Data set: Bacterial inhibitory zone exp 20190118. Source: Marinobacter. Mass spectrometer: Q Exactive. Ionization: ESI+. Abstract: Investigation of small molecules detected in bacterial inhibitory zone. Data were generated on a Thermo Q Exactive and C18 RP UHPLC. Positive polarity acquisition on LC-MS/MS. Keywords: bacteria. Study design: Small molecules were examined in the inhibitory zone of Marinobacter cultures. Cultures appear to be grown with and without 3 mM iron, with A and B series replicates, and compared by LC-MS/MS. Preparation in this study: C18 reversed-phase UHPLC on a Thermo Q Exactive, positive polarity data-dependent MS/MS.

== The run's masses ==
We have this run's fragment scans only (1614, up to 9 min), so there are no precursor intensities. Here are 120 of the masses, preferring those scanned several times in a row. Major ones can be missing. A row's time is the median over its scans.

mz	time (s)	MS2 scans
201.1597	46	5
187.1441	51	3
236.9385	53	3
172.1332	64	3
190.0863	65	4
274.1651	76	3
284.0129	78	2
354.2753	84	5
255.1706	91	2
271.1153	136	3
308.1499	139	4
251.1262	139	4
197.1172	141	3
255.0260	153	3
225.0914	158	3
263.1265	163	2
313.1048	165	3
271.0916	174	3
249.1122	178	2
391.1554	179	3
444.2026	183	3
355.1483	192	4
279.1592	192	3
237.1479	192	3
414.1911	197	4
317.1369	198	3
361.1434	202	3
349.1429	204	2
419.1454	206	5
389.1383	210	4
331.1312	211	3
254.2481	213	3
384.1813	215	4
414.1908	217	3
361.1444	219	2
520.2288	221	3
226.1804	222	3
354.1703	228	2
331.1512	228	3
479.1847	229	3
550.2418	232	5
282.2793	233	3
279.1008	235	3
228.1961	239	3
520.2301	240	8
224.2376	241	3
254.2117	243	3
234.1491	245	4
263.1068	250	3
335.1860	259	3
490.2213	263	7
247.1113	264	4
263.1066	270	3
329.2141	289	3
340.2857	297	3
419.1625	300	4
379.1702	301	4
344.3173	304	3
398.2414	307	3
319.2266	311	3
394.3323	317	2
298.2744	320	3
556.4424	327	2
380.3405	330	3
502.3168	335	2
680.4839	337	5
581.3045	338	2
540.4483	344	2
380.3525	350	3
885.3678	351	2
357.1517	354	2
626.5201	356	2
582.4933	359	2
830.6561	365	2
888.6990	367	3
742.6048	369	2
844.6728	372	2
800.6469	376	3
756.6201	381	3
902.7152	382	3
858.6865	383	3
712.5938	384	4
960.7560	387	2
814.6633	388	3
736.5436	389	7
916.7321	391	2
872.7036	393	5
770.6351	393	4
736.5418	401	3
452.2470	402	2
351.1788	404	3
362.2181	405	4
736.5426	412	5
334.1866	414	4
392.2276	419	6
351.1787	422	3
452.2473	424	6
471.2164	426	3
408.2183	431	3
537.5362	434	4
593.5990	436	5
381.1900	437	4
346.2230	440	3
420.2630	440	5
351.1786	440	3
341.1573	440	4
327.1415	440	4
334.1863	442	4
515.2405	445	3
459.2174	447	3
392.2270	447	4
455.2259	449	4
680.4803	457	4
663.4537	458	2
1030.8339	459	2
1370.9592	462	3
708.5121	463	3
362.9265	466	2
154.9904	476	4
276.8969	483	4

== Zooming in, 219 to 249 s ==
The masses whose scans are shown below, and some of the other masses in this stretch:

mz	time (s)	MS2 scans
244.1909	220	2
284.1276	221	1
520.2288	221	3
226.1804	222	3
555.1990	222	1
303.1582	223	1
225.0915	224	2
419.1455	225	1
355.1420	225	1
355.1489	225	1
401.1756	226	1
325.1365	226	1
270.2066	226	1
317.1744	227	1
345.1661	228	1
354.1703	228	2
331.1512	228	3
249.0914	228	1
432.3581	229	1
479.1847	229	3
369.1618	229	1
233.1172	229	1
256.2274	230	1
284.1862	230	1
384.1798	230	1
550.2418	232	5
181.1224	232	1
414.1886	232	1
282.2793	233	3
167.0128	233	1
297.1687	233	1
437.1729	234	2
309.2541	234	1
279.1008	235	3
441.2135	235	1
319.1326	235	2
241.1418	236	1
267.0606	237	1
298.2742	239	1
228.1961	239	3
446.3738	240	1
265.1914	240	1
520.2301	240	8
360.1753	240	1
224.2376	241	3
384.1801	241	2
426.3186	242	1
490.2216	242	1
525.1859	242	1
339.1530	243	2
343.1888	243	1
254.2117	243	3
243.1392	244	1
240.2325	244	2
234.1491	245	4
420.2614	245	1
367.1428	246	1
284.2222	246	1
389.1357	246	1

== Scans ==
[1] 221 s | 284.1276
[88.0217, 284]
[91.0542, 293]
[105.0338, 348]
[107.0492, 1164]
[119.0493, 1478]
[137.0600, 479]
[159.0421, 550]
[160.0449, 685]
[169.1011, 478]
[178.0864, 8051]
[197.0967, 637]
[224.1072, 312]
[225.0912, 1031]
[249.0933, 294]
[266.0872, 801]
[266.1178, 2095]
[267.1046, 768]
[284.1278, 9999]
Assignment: Composition C17H18NO3+; not identified further.
Peaks: 105.0338 C7H5O+; 107.0492 C7H7O+; 119.0493 C8H7O+; 137.0600 C8H9O2+; 169.1011 C13H13+; 178.0864 C10H12NO2+; 197.0967 C14H13O+; 225.0912 C15H13O2+; 266.1178 C17H16NO2+; 284.1278 C17H18NO3+ (precursor)

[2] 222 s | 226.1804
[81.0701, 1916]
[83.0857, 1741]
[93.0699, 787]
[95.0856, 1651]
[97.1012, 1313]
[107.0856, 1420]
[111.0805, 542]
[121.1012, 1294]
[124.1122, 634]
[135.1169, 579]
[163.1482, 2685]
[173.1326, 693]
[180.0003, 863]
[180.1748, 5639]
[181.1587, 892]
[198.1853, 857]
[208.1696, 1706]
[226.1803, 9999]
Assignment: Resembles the [M+H-H2O]+ spectrum of Brassylic acid (O=C(O)CCCCCCCCCCCC(=O)O, m/z 227.1642); the precursor differs by +HN -O. That gives C13H24NO2+. The scaffold is a hypothesis.
Peaks: 81.0701 C6H9+; 83.0857 C6H11+; 93.0699 C7H9+; 95.0856 C7H11+; 97.1012 C7H13+; 107.0856 C8H11+; 111.0805 C7H11O+; 121.1012 C9H13+; 124.1122 C8H14N+; 135.1169 C10H15+; 163.1482 C12H19+; 173.1326 C13H17+; 180.1748 C12H22N+; 181.1587 C12H21O+; 208.1696 C13H22NO+; 226.1803 C13H24NO2+ (precursor)

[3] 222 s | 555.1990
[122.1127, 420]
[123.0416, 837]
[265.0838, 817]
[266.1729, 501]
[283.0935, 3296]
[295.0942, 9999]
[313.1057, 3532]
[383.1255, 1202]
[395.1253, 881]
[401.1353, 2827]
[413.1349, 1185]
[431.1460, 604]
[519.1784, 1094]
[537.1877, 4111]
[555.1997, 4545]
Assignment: Ion C31H32NaO8+, likely [M+Na]+ of C31H32O8; structure open. Another ion of the same compound would help confirm this.
Peaks: 123.0416 C5H8NaO2+; 265.0838 C15H14NaO3+; 283.0935 C15H16NaO4+; 295.0942 C16H16NaO4+; 401.1353 C23H22NaO5+; 413.1349 C24H22NaO5+; 431.1460 C24H24NaO6+; 537.1877 C31H30NaO7+; 555.1997 C31H32NaO8+ (precursor)

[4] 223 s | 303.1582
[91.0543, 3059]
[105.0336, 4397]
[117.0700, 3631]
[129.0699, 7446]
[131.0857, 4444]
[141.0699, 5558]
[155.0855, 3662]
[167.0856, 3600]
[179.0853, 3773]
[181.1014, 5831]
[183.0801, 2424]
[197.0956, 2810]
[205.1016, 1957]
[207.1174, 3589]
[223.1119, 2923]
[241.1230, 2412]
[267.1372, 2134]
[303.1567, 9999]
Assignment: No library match. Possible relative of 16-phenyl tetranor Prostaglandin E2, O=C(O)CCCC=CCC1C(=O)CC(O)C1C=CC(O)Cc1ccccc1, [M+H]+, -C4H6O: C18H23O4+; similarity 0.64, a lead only. Candidate ion formulas, none certain: C18H23O4+, score 0.87. Assuming C18H23O4+: assigned product ions: 267.1372 C18H19O2+, 241.1230 C16H17O2+, 223.1119 C16H15O+, 207.1174 C16H15+, 205.1016 C16H13+, 197.0956 C14H13O+, 183.0801 C13H11O+, 181.1014 C14H13+, 167.0856 C13H11+, 155.0855 C12H11+, 141.0699 C11H9+, 131.0857 C10H11+, 129.0699 C10H9+, 117.0700 C9H9+, 105.0336 C7H5O+, 91.0543 C7H7+. Precursor loses 2 H2O to 267.1372.

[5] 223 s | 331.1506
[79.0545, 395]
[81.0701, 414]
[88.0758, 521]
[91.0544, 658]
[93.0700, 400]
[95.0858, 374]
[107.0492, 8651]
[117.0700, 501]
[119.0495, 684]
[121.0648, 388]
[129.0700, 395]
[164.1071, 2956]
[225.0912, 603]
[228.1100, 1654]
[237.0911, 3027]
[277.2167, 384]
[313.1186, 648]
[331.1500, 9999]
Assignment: Best ion formula, uncertain: C17H24NaO5+. This scan alone may not settle the call.
Peaks: 79.0545 C6H7+; 81.0701 C6H9+; 91.0544 C7H7+; 93.0700 C7H9+; 95.0858 C7H11+; 107.0492 C7H7O+; 117.0700 C9H9+; 119.0495 C8H7O+; 121.0648 C8H9O+; 129.0700 C10H9+; 225.0912 C15H13O2+; 331.1500 C17H24NaO5+ (precursor)

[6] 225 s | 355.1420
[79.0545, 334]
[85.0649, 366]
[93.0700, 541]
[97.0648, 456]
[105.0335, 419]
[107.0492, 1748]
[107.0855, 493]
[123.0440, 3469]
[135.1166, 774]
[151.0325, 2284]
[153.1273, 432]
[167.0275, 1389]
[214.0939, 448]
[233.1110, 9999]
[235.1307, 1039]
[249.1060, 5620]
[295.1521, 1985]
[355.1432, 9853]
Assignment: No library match. Formula: undetermined. Small ions: 135.1166 C10H15+, 93.0700 C7H9+.

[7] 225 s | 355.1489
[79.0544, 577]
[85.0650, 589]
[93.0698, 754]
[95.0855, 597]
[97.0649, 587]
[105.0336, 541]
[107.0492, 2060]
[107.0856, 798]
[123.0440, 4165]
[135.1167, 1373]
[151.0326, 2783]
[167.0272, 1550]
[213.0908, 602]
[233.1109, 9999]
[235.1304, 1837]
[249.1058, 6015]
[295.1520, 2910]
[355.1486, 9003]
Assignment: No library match. Formula: undetermined. Small ions: 135.1167 C10H15+, 107.0856 C8H11+, 95.0855 C7H11+, 93.0698 C7H9+, 79.0544 C6H7+.

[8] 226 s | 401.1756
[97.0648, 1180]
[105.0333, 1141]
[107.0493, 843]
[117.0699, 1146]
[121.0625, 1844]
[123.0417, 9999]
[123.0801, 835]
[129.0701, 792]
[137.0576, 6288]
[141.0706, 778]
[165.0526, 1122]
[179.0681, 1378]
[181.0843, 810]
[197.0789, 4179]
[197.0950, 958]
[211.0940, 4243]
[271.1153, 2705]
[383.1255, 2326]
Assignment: Ion C17H30NaO9+, likely [M+Na]+ of C17H30O9; structure open. This scan alone may not settle the call.
Peaks: 97.0648 C6H9O+; 105.0333 C7H5O+; 107.0493 C7H7O+; 117.0699 C9H9+; 121.0625 C6H10NaO+; 123.0417 C5H8NaO2+; 123.0801 C8H11O+; 129.0701 C10H9+; 137.0576 C6H10NaO2+; 141.0706 C11H9+; 165.0526 C7H10NaO3+; 179.0681 C8H12NaO3+; 181.0843 C8H14NaO3+; 197.0789 C8H14NaO4+; 211.0940 C9H16NaO4+; 271.1153 C11H20NaO6+

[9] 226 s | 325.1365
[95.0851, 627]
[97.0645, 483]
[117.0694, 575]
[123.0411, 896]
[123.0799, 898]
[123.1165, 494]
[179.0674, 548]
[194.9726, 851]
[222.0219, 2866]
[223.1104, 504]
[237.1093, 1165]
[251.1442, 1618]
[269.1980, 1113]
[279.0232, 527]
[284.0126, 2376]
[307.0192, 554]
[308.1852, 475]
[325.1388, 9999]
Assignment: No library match. Formula: undetermined. Small ions: 123.1165 C9H15+, 117.0694 C9H9+, 95.0851 C7H11+.

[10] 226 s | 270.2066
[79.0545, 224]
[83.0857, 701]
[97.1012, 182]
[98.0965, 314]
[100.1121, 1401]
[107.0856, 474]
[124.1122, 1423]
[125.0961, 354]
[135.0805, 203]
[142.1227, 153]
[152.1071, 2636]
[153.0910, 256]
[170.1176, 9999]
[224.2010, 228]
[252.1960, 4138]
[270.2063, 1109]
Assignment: Ion C15H28NO3+, likely [M+H]+ of C15H27NO3; structure open.
Peaks: 83.0857 C6H11+; 100.1121 C6H14N+; 107.0856 C8H11+; 124.1122 C8H14N+; 152.1071 C9H14NO+; 170.1176 C9H16NO2+; 252.1960 C15H26NO2+; 270.2063 C15H28NO3+ (precursor)

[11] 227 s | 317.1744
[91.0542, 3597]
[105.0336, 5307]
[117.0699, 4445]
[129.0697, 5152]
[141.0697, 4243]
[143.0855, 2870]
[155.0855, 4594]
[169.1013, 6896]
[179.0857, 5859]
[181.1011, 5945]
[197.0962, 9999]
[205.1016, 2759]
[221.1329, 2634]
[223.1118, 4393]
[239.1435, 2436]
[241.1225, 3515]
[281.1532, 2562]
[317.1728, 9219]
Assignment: Composition C19H25O4+; not identified further.
Peaks: 91.0542 C7H7+; 105.0336 C7H5O+; 117.0699 C9H9+; 129.0697 C10H9+; 141.0697 C11H9+; 143.0855 C11H11+; 155.0855 C12H11+; 169.1013 C13H13+; 181.1011 C14H13+; 197.0962 C14H13O+; 205.1016 C16H13+; 221.1329 C17H17+; 223.1118 C16H15O+; 239.1435 C17H19O+; 241.1225 C16H17O2+; 281.1532 C19H21O2+; 317.1728 C19H25O4+ (precursor)

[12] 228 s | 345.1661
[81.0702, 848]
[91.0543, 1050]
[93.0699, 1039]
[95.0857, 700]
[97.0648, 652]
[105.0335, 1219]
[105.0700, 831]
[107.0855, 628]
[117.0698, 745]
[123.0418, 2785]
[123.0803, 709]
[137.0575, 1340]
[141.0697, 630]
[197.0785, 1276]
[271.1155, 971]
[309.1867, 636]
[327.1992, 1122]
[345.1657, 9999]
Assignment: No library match. Formula: undetermined. Small ions: 141.0697 C11H9+, 117.0698 C9H9+, 107.0855 C8H11+, 105.0700 C8H9+, 95.0857 C7H11+, 93.0699 C7H9+, 91.0543 C7H7+, 81.0702 C6H9+.

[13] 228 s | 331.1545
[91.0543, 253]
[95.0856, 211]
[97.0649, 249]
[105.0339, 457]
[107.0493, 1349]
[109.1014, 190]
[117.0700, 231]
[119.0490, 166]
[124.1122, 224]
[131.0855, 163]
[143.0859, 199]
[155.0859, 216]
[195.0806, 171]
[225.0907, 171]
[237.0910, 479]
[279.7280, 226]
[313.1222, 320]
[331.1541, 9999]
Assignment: Ion C19H23O5+, likely [M+H]+ of C19H22O5; structure open.
Peaks: 91.0543 C7H7+; 95.0856 C7H11+; 97.0649 C6H9O+; 105.0339 C7H5O+; 107.0493 C7H7O+; 109.1014 C8H13+; 117.0700 C9H9+; 119.0490 C8H7O+; 131.0855 C10H11+; 143.0859 C11H11+; 155.0859 C12H11+; 195.0806 C14H11O+; 225.0907 C15H13O2+; 237.0910 C16H13O2+; 331.1541 C19H23O5+ (precursor)

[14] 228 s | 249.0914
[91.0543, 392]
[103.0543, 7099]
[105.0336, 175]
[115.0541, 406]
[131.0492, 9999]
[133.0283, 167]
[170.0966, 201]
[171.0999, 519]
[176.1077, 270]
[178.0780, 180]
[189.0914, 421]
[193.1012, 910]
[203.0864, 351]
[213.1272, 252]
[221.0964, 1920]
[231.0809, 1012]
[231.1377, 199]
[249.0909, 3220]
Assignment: Composition C17H13O2+; not identified further.
Peaks: 103.0543 C8H7+; 115.0541 C9H7+; 131.0492 C9H7O+; 193.1012 C15H13+; 221.0964 C16H13O+; 231.0809 C17H11O+; 249.0909 C17H13O2+ (precursor)

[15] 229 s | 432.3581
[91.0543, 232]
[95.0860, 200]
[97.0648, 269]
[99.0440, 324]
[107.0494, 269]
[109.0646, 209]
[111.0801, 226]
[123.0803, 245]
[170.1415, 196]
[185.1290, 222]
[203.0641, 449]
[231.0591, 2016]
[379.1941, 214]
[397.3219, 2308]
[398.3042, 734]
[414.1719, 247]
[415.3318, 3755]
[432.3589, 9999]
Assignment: Best ion formula, uncertain: C26H46N3O2+.
Peaks: 91.0543 C7H7+; 95.0860 C7H11+; 97.0648 C6H9O+; 99.0440 C5H7O2+; 107.0494 C7H7O+; 109.0646 C7H9O+; 111.0801 C7H11O+; 123.0803 C8H11O+; 185.1290 C9H17N2O2+; 397.3219 C26H41N2O+; 415.3318 C26H43N2O2+; 432.3589 C26H46N3O2+ (precursor)

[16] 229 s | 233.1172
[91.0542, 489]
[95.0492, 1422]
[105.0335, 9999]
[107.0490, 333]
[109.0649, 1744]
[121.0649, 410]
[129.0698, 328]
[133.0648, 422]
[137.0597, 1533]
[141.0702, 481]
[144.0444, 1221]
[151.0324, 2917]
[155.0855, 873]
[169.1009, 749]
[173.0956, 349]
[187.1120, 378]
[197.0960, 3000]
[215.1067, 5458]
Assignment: Best ion formula, uncertain: C14H17O3+. Another ion of the same compound would help confirm this.
Peaks: 91.0542 C7H7+; 95.0492 C6H7O+; 105.0335 C7H5O+; 109.0649 C7H9O+; 121.0649 C8H9O+; 133.0648 C9H9O+; 137.0597 C8H9O2+; 141.0702 C11H9+; 155.0855 C12H11+; 169.1009 C13H13+; 197.0960 C14H13O+; 215.1067 C14H15O2+

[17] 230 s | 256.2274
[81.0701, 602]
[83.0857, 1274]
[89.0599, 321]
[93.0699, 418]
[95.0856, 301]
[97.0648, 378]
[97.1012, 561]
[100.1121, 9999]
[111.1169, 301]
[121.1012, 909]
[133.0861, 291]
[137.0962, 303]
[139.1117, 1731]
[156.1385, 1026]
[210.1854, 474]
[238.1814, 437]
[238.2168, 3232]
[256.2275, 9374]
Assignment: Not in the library, but it fragments like 3-hydroxynonanoyl amylamine (CCCCCCC(O)CC(=O)NCCCCC) offset by +12.0000 = +C. That gives C15H29NO2 ([M+H]+). The formula is firmer than the structure.
Peaks: 81.0701 C6H9+; 83.0857 C6H11+; 93.0699 C7H9+; 95.0856 C7H11+; 97.0648 C6H9O+; 97.1012 C7H13+; 100.1121 C6H14N+; 121.1012 C9H13+; 139.1117 C9H15O+; 156.1385 C9H18NO+; 238.2168 C15H28NO+; 256.2275 C15H30NO2+ (precursor)

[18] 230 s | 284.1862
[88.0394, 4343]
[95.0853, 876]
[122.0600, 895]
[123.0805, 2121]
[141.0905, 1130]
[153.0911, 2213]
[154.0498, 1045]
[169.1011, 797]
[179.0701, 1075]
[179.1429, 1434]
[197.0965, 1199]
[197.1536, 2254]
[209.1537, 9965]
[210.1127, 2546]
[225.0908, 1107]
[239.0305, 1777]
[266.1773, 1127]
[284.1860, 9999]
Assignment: Best ion formula, uncertain: C15H26NO4+.
Peaks: 88.0394 C3H6NO2+; 95.0853 C7H11+; 122.0600 C7H8NO+; 123.0805 C8H11O+; 141.0905 C8H13O2+; 153.0911 C9H13O2+; 154.0498 C7H8NO3+; 169.1011 C13H13+; 179.1429 C12H19O+; 197.1536 C12H21O2+; 209.1537 C13H21O2+; 210.1127 C11H16NO3+; 284.1860 C15H26NO4+ (precursor)

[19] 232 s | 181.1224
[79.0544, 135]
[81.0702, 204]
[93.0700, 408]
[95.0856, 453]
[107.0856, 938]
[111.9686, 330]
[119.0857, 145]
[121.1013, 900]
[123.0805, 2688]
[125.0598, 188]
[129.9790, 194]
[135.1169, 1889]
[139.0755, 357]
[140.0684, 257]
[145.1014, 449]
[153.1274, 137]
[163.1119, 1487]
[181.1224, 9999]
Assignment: Tentative: Dihydroactinidiolide (C11H16O2, [M+H]+), CC1(C)CCCC2(C)OC(=O)C=C12, or a close isomer. Class: Organoheterocyclic compounds > Benzofurans.
Peaks: 79.0544 C6H7+; 81.0702 C6H9+; 93.0700 C7H9+; 95.0856 C7H11+; 107.0856 C8H11+; 119.0857 C9H11+; 121.1013 C9H13+; 123.0805 C8H11O+; 125.0598 C7H9O2+; 135.1169 C10H15+; 139.0755 C8H11O2+; 145.1014 C11H13+; 153.1274 C10H17O+; 163.1119 C11H15O+; 181.1224 C11H17O2+ (precursor)

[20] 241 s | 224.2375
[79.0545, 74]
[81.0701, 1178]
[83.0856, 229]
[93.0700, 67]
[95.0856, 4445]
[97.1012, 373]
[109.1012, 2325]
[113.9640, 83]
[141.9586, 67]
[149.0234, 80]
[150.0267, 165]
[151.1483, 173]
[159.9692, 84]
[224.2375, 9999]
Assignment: Composition C15H30N+; not identified further.
Peaks: 81.0701 C6H9+; 83.0856 C6H11+; 95.0856 C7H11+; 97.1012 C7H13+; 109.1012 C8H13+; 224.2375 C15H30N+ (precursor)

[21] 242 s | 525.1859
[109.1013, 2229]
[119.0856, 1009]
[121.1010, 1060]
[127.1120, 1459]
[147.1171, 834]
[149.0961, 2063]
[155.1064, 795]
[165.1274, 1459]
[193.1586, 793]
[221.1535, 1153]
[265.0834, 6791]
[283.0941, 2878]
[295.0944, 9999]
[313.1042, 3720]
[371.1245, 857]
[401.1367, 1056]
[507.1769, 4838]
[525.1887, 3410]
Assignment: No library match. Candidate ion formulas, none certain: C27H29N2O9+, score 0.27. Precursor loses H2O to 507.1769. Small ions: 147.1171 C11H15+, 121.1010 C9H13+, 119.0856 C9H11+, 109.1013 C8H13+.

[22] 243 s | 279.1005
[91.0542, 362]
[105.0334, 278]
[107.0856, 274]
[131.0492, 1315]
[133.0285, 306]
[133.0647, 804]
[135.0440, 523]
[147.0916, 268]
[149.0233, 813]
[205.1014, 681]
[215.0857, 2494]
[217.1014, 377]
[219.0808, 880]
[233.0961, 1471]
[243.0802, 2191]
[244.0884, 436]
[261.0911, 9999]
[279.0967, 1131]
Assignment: Ion C18H15O3+, likely [M+H]+ of C18H14O3; structure open.
Peaks: 131.0492 C9H7O+; 133.0647 C9H9O+; 135.0440 C8H7O2+; 149.0233 C8H5O3+; 205.1014 C16H13+; 215.0857 C17H11+; 219.0808 C16H11O+; 233.0961 C17H13O+; 243.0802 C18H11O+; 261.0911 C18H13O2+

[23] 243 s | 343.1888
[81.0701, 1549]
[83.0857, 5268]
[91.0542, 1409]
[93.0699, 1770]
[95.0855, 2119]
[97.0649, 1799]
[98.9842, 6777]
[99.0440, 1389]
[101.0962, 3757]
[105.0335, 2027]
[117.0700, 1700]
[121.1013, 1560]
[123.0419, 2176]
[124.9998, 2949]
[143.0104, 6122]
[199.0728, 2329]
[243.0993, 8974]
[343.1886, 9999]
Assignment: Ion C14H32O7P+, likely [M+H]+ of C14H31O7P; structure open. This scan alone may not settle the call.
Ranked candidates for C14H31O7P [M+H]+: bis(2-butoxyethyl) 2-hydroxyethyl phosphate, CCCCOCCOP(=O)(OCCO)OCCOCCCC 16%; something else 84%
Peaks: 81.0701 C6H9+; 83.0857 C6H11+; 91.0542 C7H7+; 93.0699 C7H9+; 95.0855 C7H11+; 97.0649 C6H9O+; 98.9842 H4O4P+; 99.0440 C5H7O2+; 101.0962 C6H13O+; 105.0335 C7H5O+; 117.0700 C9H9+; 121.1013 C9H13+; 124.9998 C2H6O4P+; 143.0104 C2H8O5P+; 199.0728 C6H16O5P+; 243.0993 C8H20O6P+; 343.1886 C14H32O7P+ (precursor)

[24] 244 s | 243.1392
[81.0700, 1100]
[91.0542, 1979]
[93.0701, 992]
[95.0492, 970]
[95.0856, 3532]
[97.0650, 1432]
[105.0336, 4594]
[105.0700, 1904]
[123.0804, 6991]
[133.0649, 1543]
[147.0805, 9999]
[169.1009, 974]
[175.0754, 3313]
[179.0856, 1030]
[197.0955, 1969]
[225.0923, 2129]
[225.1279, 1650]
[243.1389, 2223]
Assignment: Ion C16H19O2+, likely [M+H]+ of C16H18O2; structure open.
Ranked candidates for C16H18O2 [M+H]+: C#CCCCC(=O)CCCC(=O)c1ccccc1 (in silico) 11%; something else 89%
Peaks: 81.0700 C6H9+; 91.0542 C7H7+; 93.0701 C7H9+; 95.0492 C6H7O+; 95.0856 C7H11+; 97.0650 C6H9O+; 105.0336 C7H5O+; 105.0700 C8H9+; 123.0804 C8H11O+; 133.0649 C9H9O+; 147.0805 C10H11O+; 169.1009 C13H13+; 175.0754 C11H11O2+; 179.0856 C14H11+; 197.0955 C14H13O+; 225.1279 C16H17O+; 243.1389 C16H19O2+ (precursor)

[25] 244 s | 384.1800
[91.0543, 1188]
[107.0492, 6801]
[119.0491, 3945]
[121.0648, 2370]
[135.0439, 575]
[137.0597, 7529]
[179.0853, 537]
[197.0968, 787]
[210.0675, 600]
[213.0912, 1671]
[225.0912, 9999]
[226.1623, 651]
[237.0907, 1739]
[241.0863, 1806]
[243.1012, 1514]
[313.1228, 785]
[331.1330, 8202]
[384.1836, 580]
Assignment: [M+NH4]+ of C22H22O5; a weak lead is 2,6-bis[[2-hydroxy-3-(hydroxymethyl)phenyl]methyl]phenol, OCc1cccc(Cc2cccc(Cc3cccc(CO)c3O)c2O)c1O or something close to it.
Ranked candidates for C22H22O5 [M+NH4]+: 2,6-bis[[2-hydroxy-3-(hydroxymethyl)phenyl]methyl]phenol, OCc1cccc(Cc2cccc(Cc3cccc(CO)c3O)c2O)c1O 27%; something else 73%
Peaks: 91.0543 C7H7+; 107.0492 C7H7O+; 119.0491 C8H7O+; 121.0648 C8H9O+; 135.0439 C8H7O2+; 137.0597 C8H9O2+; 179.0853 C14H11+; 197.0968 C14H13O+; 213.0912 C14H13O2+; 225.0912 C15H13O2+; 237.0907 C16H13O2+; 241.0863 C15H13O3+; 243.1012 C15H15O3+; 313.1228 C22H17O2+; 331.1330 C22H19O3+; 384.1836 C22H26NO5+ (precursor)

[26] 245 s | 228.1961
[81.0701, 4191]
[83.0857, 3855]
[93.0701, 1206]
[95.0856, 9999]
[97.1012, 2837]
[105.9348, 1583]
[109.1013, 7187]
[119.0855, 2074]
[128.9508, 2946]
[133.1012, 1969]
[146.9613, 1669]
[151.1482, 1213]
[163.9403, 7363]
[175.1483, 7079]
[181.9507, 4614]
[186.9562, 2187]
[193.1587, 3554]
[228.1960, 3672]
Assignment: Composition C13H26NO2+; not identified further. Likely class: Fatty Acyls.
Peaks: 81.0701 C6H9+; 83.0857 C6H11+; 93.0701 C7H9+; 95.0856 C7H11+; 97.1012 C7H13+; 109.1013 C8H13+; 119.0855 C9H11+; 133.1012 C10H13+; 151.1482 C11H19+; 175.1483 C13H19+; 193.1587 C13H21O+; 228.1960 C13H26NO2+ (precursor)

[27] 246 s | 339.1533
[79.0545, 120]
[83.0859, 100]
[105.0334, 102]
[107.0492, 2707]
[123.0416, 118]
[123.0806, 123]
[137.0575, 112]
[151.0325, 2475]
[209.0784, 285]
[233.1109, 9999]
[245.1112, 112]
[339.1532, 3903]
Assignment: Ion C20H23N2OS+, likely [M+H]+ of C20H22N2OS; structure open.
Peaks: 107.0492 C7H7O+; 151.0325 C7H7N2S+; 233.1109 C13H17N2S+; 339.1532 C20H23N2OS+ (precursor)

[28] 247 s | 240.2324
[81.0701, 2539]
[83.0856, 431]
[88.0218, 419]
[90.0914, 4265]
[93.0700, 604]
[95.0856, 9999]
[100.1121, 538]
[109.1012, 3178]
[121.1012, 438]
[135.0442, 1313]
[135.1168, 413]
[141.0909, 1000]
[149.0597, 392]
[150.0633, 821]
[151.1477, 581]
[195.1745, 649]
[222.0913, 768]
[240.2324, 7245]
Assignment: Ion C15H30NO+, likely [M+H]+ of C15H29NO; structure open.
Peaks: 81.0701 C6H9+; 83.0856 C6H11+; 90.0914 C4H12NO+; 93.0700 C7H9+; 95.0856 C7H11+; 100.1121 C6H14N+; 109.1012 C8H13+; 121.1012 C9H13+; 151.1477 C11H19+; 195.1745 C13H23O+; 240.2324 C15H30NO+ (precursor)

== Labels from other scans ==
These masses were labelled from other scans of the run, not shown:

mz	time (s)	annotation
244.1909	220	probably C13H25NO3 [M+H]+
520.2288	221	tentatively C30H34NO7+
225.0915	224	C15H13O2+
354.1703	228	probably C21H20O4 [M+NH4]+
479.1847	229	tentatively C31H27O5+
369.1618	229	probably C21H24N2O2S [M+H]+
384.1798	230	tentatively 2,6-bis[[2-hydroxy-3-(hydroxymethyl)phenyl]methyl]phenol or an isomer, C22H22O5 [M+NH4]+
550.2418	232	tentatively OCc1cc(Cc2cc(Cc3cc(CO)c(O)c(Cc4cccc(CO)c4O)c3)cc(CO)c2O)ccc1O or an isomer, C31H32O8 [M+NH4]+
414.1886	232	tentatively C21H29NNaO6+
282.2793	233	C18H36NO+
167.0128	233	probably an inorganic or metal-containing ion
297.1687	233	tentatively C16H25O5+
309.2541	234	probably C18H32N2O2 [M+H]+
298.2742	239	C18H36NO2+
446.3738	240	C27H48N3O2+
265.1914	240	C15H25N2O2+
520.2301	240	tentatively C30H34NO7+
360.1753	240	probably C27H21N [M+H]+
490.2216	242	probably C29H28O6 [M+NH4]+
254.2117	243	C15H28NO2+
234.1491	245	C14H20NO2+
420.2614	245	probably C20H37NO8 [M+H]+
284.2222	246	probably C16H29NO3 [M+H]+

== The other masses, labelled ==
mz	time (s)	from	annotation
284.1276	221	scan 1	C17H18NO3+
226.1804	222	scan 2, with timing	probably [M+H-H2O]+ of the molecule that gives 244.1909 (C13H25NO3)
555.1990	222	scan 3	probably C31H32O8 [M+Na]+
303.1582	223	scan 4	unassigned
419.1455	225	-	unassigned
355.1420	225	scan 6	unassigned
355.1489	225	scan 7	unassigned
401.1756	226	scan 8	probably C17H30O9 [M+Na]+
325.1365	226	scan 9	unassigned
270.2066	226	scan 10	probably C15H27NO3 [M+H]+
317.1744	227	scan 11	C19H25O4+
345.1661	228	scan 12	unassigned
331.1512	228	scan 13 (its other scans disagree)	probably C19H22O5 [M+H]+
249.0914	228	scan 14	C17H13O2+
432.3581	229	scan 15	tentatively C26H46N3O2+
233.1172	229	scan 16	tentatively C14H17O3+
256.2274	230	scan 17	probably C15H29NO2 [M+H]+
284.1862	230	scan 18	tentatively C15H26NO4+
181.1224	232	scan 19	tentatively Dihydroactinidiolide or an isomer, C11H16O2 [M+H]+
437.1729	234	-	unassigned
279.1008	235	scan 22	probably C18H14O3 [M+H]+
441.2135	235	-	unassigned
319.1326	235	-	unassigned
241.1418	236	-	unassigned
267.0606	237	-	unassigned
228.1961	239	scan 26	C13H26NO2+
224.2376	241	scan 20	C15H30N+
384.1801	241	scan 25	tentatively 2,6-bis[[2-hydroxy-3-(hydroxymethyl)phenyl]methyl]phenol or an isomer, C22H22O5 [M+NH4]+
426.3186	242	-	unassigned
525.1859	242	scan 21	unassigned
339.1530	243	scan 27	probably C20H22N2OS [M+H]+
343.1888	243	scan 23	probably C14H31O7P [M+H]+
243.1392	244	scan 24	probably C16H18O2 [M+H]+
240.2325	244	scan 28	probably C15H29NO [M+H]+
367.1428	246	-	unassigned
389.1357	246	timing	probably [M+Na]+ of the molecule that gives 384.1801 (C22H22O5)

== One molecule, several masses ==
- At 220 s, 2 masses probably come from one molecule, C13H25NO3: 244.1909 [M+H]+ and 226.1804 [M+H-H2O]+.
- At 241 s, 2 masses probably come from one molecule, tentatively 2,6-bis[[2-hydroxy-3-(hydroxymethyl)phenyl]methyl]phenol or an isomer (C22H22O5): 384.1801 [M+NH4]+ and 389.1357 [M+Na]+.